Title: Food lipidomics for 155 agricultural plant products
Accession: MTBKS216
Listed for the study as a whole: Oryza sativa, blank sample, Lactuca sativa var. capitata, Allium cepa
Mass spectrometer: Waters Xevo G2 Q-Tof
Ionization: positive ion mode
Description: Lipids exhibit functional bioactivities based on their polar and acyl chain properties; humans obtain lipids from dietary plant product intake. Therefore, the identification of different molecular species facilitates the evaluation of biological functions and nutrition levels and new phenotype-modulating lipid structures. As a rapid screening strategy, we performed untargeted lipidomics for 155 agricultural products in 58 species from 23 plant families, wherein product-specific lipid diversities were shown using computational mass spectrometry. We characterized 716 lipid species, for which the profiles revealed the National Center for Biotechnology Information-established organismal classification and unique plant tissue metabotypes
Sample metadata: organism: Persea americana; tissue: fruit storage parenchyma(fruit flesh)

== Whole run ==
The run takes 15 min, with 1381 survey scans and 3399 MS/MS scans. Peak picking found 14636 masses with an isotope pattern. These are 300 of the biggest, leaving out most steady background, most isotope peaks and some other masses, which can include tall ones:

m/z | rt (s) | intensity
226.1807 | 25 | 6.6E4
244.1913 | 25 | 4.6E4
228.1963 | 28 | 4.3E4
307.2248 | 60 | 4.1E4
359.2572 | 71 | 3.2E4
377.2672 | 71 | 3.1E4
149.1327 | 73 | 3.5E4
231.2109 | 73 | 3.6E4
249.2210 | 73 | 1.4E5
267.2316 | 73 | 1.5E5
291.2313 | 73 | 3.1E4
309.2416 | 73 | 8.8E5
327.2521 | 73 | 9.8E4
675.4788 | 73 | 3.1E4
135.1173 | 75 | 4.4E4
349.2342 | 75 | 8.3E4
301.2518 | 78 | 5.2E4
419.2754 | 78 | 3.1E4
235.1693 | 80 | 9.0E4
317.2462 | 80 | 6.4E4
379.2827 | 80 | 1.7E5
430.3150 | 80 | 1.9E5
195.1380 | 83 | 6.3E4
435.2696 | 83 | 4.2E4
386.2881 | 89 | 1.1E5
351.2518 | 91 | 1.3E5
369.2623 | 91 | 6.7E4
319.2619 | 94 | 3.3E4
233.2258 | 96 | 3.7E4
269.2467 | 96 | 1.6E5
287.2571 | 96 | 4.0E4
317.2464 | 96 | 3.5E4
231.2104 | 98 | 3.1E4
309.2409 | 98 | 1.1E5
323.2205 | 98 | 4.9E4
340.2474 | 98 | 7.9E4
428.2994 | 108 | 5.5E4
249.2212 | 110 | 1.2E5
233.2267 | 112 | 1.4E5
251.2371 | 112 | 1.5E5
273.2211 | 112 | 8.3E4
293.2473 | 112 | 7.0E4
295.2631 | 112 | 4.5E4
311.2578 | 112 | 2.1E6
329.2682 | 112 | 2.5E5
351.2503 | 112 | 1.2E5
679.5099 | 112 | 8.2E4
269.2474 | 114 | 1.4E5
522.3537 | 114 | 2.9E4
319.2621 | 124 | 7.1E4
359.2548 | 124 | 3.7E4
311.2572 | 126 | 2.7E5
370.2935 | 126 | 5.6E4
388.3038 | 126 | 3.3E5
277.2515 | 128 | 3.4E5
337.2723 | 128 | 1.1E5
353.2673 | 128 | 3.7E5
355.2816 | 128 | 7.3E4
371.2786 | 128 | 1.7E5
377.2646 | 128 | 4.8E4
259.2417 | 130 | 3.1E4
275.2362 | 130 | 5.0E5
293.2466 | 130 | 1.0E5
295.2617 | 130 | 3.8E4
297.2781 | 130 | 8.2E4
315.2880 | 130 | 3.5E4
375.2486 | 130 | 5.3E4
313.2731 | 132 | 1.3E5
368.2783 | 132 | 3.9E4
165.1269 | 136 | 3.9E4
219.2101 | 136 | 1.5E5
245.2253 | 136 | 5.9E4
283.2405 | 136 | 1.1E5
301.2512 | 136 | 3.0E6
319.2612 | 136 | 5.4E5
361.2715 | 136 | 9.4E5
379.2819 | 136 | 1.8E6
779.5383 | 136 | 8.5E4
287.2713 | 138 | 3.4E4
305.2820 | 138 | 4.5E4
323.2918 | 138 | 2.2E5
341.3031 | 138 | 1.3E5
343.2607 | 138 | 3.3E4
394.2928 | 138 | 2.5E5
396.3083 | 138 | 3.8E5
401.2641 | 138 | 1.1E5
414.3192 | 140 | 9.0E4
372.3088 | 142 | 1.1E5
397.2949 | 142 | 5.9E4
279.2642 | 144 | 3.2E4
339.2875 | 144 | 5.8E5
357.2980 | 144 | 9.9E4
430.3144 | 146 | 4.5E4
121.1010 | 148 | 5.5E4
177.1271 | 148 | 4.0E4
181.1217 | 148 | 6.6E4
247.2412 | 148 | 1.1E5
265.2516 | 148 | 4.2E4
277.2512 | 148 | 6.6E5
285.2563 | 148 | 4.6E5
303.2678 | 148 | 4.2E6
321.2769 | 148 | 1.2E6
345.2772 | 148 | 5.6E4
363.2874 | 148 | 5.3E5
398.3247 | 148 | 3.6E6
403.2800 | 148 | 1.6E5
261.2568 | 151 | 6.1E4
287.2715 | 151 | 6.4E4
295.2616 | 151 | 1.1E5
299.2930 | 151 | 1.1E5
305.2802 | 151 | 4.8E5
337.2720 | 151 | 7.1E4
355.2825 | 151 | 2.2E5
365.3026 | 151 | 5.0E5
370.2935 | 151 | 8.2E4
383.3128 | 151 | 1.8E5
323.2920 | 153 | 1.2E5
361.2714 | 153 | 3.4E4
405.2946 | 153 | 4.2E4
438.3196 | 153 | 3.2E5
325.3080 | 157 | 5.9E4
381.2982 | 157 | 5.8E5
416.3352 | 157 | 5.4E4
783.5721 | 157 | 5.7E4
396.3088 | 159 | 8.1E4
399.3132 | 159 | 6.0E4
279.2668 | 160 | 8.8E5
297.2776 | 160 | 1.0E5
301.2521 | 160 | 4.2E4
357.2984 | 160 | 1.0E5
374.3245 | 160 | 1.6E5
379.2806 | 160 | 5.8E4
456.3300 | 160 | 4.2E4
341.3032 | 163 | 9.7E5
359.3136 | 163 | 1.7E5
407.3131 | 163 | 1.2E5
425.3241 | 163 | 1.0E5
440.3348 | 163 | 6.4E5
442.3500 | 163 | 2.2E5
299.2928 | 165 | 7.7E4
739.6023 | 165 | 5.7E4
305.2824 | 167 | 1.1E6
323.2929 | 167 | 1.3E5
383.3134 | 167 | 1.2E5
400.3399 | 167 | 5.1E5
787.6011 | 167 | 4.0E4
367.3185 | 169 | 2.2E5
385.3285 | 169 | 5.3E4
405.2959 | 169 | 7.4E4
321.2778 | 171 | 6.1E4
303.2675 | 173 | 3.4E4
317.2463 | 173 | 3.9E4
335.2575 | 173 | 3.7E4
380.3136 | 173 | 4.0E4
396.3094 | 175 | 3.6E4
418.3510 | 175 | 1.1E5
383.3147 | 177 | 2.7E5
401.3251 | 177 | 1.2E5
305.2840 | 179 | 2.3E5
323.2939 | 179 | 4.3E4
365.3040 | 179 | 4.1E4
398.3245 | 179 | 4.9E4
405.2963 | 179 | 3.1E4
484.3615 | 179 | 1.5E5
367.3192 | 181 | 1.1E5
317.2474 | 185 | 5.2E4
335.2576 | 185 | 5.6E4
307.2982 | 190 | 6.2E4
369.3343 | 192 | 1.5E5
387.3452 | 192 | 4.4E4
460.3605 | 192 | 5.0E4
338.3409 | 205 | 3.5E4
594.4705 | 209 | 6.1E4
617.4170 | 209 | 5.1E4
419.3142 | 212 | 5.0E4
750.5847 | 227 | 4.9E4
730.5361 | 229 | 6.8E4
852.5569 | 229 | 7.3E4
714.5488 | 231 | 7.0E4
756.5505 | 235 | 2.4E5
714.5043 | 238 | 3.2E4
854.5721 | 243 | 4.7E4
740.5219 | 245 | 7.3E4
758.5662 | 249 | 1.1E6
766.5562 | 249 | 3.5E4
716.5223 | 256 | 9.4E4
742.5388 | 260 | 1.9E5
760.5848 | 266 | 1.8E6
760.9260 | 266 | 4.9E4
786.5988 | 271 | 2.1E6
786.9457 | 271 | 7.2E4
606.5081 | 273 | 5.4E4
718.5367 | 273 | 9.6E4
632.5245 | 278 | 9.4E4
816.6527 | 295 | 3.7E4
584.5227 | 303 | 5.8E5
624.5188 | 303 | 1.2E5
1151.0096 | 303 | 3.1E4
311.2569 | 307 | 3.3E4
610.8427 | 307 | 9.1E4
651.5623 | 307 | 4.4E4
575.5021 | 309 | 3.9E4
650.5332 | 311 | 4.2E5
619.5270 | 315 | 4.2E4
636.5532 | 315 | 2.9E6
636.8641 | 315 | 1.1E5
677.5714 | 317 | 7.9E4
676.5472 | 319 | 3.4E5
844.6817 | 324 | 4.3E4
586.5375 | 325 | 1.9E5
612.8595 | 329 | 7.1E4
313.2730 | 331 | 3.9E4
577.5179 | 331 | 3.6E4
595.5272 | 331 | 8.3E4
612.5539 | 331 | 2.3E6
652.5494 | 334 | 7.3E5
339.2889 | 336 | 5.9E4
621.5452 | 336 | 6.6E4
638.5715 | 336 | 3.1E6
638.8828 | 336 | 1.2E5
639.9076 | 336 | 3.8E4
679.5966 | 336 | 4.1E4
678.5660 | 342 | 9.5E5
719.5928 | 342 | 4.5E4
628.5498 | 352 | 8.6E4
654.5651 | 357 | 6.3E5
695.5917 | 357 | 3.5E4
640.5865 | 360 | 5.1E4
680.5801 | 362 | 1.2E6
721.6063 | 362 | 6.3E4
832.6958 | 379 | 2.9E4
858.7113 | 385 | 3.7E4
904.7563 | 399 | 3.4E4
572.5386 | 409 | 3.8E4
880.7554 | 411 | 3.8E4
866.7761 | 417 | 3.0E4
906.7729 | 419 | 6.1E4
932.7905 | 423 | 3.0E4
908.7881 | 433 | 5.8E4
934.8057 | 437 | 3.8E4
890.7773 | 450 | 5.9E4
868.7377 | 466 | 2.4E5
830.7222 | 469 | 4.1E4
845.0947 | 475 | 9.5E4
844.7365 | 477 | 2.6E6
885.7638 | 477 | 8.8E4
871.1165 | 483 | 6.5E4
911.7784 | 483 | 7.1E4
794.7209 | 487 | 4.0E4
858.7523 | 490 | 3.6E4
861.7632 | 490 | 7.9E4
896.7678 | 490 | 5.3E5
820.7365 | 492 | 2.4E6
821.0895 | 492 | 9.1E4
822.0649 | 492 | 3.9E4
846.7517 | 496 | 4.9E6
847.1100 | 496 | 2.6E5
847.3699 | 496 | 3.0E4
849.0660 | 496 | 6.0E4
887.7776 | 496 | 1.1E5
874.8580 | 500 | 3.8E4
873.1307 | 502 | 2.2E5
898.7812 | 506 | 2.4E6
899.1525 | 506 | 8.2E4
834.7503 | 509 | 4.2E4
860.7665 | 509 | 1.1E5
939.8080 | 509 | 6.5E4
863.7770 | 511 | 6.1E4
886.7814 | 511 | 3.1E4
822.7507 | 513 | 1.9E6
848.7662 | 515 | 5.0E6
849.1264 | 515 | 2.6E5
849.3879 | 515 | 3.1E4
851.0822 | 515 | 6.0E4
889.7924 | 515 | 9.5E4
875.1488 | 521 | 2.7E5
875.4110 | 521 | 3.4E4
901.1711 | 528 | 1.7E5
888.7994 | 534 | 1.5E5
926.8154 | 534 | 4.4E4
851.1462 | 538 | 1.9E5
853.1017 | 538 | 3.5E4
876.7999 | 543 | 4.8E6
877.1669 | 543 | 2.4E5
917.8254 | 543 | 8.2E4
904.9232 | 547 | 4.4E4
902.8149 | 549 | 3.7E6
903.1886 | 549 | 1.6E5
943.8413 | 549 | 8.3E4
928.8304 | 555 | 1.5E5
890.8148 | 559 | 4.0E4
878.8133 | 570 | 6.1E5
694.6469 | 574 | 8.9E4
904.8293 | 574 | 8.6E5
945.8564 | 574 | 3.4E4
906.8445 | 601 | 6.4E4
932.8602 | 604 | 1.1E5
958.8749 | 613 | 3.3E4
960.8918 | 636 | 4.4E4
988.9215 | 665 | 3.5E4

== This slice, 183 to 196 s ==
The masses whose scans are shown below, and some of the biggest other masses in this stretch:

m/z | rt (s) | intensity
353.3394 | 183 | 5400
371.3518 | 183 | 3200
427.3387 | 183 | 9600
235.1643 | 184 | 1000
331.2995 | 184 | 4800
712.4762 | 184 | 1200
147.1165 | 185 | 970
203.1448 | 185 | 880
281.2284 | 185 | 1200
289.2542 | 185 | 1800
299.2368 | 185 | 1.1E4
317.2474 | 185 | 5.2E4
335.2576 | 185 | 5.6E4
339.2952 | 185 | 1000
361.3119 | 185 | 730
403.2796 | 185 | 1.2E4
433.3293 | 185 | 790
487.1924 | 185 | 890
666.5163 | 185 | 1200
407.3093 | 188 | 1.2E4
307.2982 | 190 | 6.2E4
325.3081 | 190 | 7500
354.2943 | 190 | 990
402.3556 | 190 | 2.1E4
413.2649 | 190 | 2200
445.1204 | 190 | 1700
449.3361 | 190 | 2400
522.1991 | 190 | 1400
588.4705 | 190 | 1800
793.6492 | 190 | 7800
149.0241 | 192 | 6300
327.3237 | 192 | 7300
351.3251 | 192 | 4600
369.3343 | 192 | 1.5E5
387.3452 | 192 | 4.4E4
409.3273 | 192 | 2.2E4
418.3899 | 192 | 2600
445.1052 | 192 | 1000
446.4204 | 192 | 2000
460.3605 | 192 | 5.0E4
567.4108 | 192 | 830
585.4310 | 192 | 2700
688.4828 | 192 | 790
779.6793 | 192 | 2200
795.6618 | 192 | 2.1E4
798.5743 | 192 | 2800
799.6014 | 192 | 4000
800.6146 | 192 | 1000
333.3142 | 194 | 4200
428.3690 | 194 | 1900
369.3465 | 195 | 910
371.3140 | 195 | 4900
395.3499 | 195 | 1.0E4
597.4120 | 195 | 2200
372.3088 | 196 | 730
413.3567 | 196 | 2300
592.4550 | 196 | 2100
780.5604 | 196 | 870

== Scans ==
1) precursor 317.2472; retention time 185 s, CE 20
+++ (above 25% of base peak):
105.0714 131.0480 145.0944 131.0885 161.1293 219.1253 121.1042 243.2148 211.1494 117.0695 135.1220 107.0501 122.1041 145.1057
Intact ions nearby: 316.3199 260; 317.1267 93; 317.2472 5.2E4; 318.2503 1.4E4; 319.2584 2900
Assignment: Tentative composition C21H33O2+. Much of the strong signal is not assigned to this ion.

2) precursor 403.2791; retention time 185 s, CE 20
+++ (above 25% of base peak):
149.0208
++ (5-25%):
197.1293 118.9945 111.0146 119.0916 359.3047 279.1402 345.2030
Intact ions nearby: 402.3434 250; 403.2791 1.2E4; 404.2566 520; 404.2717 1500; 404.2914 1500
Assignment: Tentative composition C23H40NaO4+. Another ion of the same compound would help confirm this.
Peaks:
149.0208: C6H6NaO3+
345.2030: C19H30NaO4+ (loss of C4H10)

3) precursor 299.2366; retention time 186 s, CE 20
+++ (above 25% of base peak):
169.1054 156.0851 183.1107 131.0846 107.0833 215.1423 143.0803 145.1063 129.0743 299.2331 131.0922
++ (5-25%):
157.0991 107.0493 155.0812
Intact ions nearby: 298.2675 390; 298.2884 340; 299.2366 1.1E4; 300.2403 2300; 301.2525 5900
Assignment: Tentative composition C21H31O+. Another ion of the same compound would help confirm this. Much of the strong signal is not assigned to this ion.

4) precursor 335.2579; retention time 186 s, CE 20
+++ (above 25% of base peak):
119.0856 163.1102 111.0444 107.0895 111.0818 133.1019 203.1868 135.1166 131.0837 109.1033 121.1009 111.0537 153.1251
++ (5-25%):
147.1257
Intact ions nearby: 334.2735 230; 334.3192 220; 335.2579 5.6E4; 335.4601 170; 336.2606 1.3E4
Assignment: Tentative composition C21H35O3+. Much of the strong signal is not assigned to this ion.

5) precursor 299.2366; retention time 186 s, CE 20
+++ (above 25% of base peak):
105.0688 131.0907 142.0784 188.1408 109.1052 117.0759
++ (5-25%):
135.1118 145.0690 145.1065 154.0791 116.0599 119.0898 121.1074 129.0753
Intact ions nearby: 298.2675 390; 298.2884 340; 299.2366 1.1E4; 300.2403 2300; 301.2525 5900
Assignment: Tentative composition C21H31O+. Much of the strong signal is not assigned to this ion.

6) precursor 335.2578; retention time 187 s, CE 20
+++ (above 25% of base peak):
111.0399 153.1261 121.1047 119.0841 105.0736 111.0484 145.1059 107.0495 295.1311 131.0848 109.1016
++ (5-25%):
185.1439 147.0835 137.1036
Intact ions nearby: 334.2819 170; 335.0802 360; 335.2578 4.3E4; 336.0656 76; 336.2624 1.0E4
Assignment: Tentative composition C21H35O3+. Much of the strong signal is not assigned to this ion.

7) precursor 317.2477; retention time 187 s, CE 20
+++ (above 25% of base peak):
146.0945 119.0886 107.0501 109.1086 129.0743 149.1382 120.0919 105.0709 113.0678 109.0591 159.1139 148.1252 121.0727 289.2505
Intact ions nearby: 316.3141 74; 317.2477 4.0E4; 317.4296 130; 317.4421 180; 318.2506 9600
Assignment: Tentative composition C21H33O2+. Much of the strong signal is not assigned to this ion.

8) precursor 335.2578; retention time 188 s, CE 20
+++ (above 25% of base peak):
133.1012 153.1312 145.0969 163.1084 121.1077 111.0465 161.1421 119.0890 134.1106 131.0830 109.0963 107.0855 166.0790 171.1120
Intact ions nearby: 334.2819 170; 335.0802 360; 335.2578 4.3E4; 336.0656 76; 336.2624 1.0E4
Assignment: Tentative composition C21H35O3+. Much of the strong signal is not assigned to this ion.

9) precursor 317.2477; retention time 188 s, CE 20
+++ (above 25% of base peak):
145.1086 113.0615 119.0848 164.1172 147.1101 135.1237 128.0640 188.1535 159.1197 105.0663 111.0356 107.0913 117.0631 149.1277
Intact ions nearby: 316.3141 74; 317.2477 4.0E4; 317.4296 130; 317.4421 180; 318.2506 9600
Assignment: Tentative composition C21H33O2+. Another ion of the same compound would help confirm this. Much of the strong signal is not assigned to this ion.

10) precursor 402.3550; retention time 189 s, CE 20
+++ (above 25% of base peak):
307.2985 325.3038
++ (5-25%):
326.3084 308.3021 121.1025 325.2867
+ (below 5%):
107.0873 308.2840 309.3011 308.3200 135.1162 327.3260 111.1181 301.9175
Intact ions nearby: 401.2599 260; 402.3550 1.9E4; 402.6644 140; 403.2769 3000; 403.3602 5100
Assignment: Tentative composition C23H48NO4+. This scan alone may not settle the call.
Peaks:
307.2985: C21H39O+

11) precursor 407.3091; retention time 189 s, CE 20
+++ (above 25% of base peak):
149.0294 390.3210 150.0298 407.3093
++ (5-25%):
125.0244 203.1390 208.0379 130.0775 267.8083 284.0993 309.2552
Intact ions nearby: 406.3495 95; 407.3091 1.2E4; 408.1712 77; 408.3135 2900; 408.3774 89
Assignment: Tentative composition C23H44NaO4+. Another ion of the same compound would help confirm this. Much of the strong signal is not assigned to this ion.

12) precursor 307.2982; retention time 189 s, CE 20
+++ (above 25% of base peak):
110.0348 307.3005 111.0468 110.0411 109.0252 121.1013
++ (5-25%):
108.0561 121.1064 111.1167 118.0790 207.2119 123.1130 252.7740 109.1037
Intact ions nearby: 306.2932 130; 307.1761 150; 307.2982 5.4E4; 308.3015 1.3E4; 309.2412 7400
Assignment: Tentative composition C21H39O+. May be an in-source fragment. Much of the strong signal is not assigned to this ion.

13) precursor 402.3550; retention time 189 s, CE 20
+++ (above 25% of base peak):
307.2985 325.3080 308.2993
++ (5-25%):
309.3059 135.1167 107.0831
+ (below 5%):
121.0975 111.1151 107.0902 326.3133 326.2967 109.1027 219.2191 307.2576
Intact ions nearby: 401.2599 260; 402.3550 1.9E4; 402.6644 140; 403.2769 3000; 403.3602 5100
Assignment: Tentative composition C23H48NO4+. This scan alone may not settle the call.
Peaks:
307.2985: C21H39O+
325.3080: C21H41O2+ (loss of C2H7NO2)

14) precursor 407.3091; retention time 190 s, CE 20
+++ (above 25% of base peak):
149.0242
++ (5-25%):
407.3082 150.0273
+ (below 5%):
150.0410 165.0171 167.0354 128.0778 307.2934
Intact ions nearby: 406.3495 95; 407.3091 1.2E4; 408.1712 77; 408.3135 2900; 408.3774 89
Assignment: Tentative composition C23H44NaO4+. Another ion of the same compound would help confirm this.

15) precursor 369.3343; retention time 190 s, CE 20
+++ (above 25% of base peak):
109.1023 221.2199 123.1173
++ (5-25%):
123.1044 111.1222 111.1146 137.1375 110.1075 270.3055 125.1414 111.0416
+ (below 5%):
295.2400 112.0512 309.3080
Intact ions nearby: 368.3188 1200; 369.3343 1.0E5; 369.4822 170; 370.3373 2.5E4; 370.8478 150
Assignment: Fragments with one fitting formula: 109.1023 C8H13+.

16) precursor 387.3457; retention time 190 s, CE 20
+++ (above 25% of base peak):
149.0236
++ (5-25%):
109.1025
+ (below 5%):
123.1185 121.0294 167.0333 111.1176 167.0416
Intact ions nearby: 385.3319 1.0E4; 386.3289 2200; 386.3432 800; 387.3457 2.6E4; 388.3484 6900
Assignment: Tentative composition C23H47O4+.

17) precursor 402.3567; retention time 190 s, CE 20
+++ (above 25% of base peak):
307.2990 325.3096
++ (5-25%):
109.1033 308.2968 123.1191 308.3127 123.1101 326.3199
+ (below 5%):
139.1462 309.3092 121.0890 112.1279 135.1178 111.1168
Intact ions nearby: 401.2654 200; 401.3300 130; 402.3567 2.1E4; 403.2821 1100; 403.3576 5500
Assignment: Tentative composition C23H48NO4+.
Peaks:
307.2990: C21H39O+
308.2968: C20H38NO+
325.3096: C21H41O2+ (loss of C2H7NO2)

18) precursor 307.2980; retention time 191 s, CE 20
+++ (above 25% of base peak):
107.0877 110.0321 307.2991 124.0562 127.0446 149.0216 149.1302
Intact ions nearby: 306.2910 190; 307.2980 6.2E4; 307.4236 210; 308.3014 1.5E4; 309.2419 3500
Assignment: Tentative composition C21H39O+. May be an in-source fragment. Much of the strong signal is not assigned to this ion.

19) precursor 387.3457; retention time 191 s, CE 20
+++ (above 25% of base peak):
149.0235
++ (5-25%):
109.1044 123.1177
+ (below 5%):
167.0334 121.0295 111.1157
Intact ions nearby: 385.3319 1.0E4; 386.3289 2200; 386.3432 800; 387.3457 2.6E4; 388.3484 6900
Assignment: Tentative composition C23H47O4+.

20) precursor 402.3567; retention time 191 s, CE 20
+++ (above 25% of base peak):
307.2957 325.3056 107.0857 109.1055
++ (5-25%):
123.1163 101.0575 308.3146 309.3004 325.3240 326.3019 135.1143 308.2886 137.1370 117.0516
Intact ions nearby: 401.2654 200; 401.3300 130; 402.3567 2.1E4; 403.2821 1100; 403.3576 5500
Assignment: Tentative composition C23H48NO4+. Much of the strong signal is not assigned to this ion.

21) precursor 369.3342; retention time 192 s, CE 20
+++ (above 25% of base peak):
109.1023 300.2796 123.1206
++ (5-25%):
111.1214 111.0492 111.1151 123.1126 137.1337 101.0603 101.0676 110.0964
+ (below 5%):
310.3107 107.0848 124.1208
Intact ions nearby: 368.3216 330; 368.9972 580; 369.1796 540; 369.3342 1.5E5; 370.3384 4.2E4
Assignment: Fragments with one fitting formula: 110.0964 C7H12N+, 109.1023 C8H13+, 101.0603 C5H9O2+. Formula candidates: C23H45O3+, score 0.41.

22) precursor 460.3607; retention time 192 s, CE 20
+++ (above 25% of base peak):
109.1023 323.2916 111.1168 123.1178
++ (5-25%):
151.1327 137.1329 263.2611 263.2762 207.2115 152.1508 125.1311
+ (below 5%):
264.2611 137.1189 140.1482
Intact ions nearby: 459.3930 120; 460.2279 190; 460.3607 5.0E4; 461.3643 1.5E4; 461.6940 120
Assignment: Fragments with one fitting formula: 137.1329 C10H17+, 111.1168 C8H15+.

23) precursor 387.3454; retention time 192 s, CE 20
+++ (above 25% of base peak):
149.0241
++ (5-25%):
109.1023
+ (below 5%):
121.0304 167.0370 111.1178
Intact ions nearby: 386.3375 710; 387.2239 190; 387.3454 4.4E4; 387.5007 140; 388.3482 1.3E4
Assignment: Tentative composition C23H47O4+.

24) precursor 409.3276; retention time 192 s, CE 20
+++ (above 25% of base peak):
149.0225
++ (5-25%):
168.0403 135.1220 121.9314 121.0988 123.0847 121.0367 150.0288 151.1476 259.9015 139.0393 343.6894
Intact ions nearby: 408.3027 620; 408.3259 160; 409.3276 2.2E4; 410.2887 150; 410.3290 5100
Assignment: Comes out with scan 16, and the two masses fit one molecule, C23H46O4, as [M+H]+ there and [M+Na]+ here. From this scan alone: Fragments with one fitting formula: 151.1476 C11H19+, 139.0393 C7H7O3+. Formula candidates: C23H46NaO4+, score 0.41.

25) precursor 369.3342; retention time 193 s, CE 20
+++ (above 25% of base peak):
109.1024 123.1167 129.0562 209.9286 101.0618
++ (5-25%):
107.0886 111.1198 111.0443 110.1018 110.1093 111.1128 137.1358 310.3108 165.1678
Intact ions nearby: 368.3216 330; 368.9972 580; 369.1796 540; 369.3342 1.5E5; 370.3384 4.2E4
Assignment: Tentative composition C23H45O3+. Much of the strong signal is not assigned to this ion.

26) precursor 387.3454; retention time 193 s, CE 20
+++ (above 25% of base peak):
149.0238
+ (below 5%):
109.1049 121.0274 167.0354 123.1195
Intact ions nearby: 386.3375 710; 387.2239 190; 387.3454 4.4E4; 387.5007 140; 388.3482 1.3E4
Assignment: Tentative composition C23H47O4+.

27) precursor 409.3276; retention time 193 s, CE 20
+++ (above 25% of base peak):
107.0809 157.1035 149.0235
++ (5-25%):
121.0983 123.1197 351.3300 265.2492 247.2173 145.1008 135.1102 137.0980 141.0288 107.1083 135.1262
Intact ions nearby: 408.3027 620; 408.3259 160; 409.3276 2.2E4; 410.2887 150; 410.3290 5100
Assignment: Comes out with scan 16, and together they fit one molecule, C23H46O4, as [M+H]+ there and [M+Na]+ here. Going by this scan only: Fragments with one fitting formula: 145.1008 C11H13+, 141.0288 C5H5N2O3+, 107.0809 C3H11N2O2+.

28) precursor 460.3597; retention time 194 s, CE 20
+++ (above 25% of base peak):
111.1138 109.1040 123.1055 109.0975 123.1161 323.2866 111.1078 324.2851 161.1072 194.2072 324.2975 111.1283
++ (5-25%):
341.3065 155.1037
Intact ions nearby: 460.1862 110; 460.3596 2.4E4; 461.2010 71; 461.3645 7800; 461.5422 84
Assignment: Fragments with one fitting formula: 161.1072 C10H13N2+.

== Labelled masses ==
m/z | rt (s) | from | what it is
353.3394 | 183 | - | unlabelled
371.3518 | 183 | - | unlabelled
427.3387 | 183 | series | likely an ethoxylated polymer, in a series with steps of C2H4O
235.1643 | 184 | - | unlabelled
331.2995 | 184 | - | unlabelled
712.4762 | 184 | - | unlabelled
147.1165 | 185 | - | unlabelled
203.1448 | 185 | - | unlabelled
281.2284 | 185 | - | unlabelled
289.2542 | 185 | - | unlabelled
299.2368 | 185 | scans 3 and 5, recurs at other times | tentatively C21H31O+ (the spectrum may be mixed) (perhaps background, or a peak's tail)
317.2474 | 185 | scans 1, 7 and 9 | tentatively C21H33O2+ (the spectrum may be mixed)
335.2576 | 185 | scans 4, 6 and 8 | tentatively C21H35O3+ (the spectrum may be mixed)
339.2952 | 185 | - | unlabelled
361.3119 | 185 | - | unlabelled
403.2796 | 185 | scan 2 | tentatively C23H40NaO4+
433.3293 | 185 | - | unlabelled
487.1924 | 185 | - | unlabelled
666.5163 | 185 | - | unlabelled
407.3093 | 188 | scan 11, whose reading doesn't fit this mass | unlabelled
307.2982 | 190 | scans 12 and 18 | tentatively C21H39O+ (the spectrum may be mixed)
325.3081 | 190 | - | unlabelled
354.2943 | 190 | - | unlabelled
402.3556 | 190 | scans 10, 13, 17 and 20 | tentatively C23H48NO4+
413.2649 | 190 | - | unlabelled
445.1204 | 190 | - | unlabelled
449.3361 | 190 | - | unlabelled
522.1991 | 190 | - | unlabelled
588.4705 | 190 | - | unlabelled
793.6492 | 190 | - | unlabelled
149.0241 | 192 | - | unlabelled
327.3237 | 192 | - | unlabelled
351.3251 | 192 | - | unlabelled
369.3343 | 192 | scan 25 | tentatively C23H45O3+ (the spectrum may be mixed)
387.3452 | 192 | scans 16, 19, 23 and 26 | tentatively C23H47O4+, which with 409.3273 and 795.6618 fits [M+H]+ of C23H46O4
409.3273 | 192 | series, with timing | probably [M+Na]+ of the molecule that gives 387.3452 (tentatively C23H46O4)
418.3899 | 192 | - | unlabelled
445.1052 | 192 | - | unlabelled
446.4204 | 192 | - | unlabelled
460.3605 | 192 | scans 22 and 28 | unlabelled
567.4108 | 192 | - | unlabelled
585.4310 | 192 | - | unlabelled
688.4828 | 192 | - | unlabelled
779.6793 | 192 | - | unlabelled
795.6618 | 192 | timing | probably [2M+Na]+ of the molecule that gives 387.3452 (tentatively C23H46O4)
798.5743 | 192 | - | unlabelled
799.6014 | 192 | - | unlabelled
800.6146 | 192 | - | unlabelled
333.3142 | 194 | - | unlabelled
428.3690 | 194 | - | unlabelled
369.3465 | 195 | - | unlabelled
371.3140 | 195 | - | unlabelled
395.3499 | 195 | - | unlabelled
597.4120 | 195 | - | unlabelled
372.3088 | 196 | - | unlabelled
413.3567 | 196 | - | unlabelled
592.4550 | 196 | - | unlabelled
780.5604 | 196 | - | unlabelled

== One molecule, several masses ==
- At 192 s, 3 masses probably come from one molecule, C23H46O4: 387.3452 [M+H]+, 409.3273 [M+Na]+ and 795.6618 [2M+Na]+.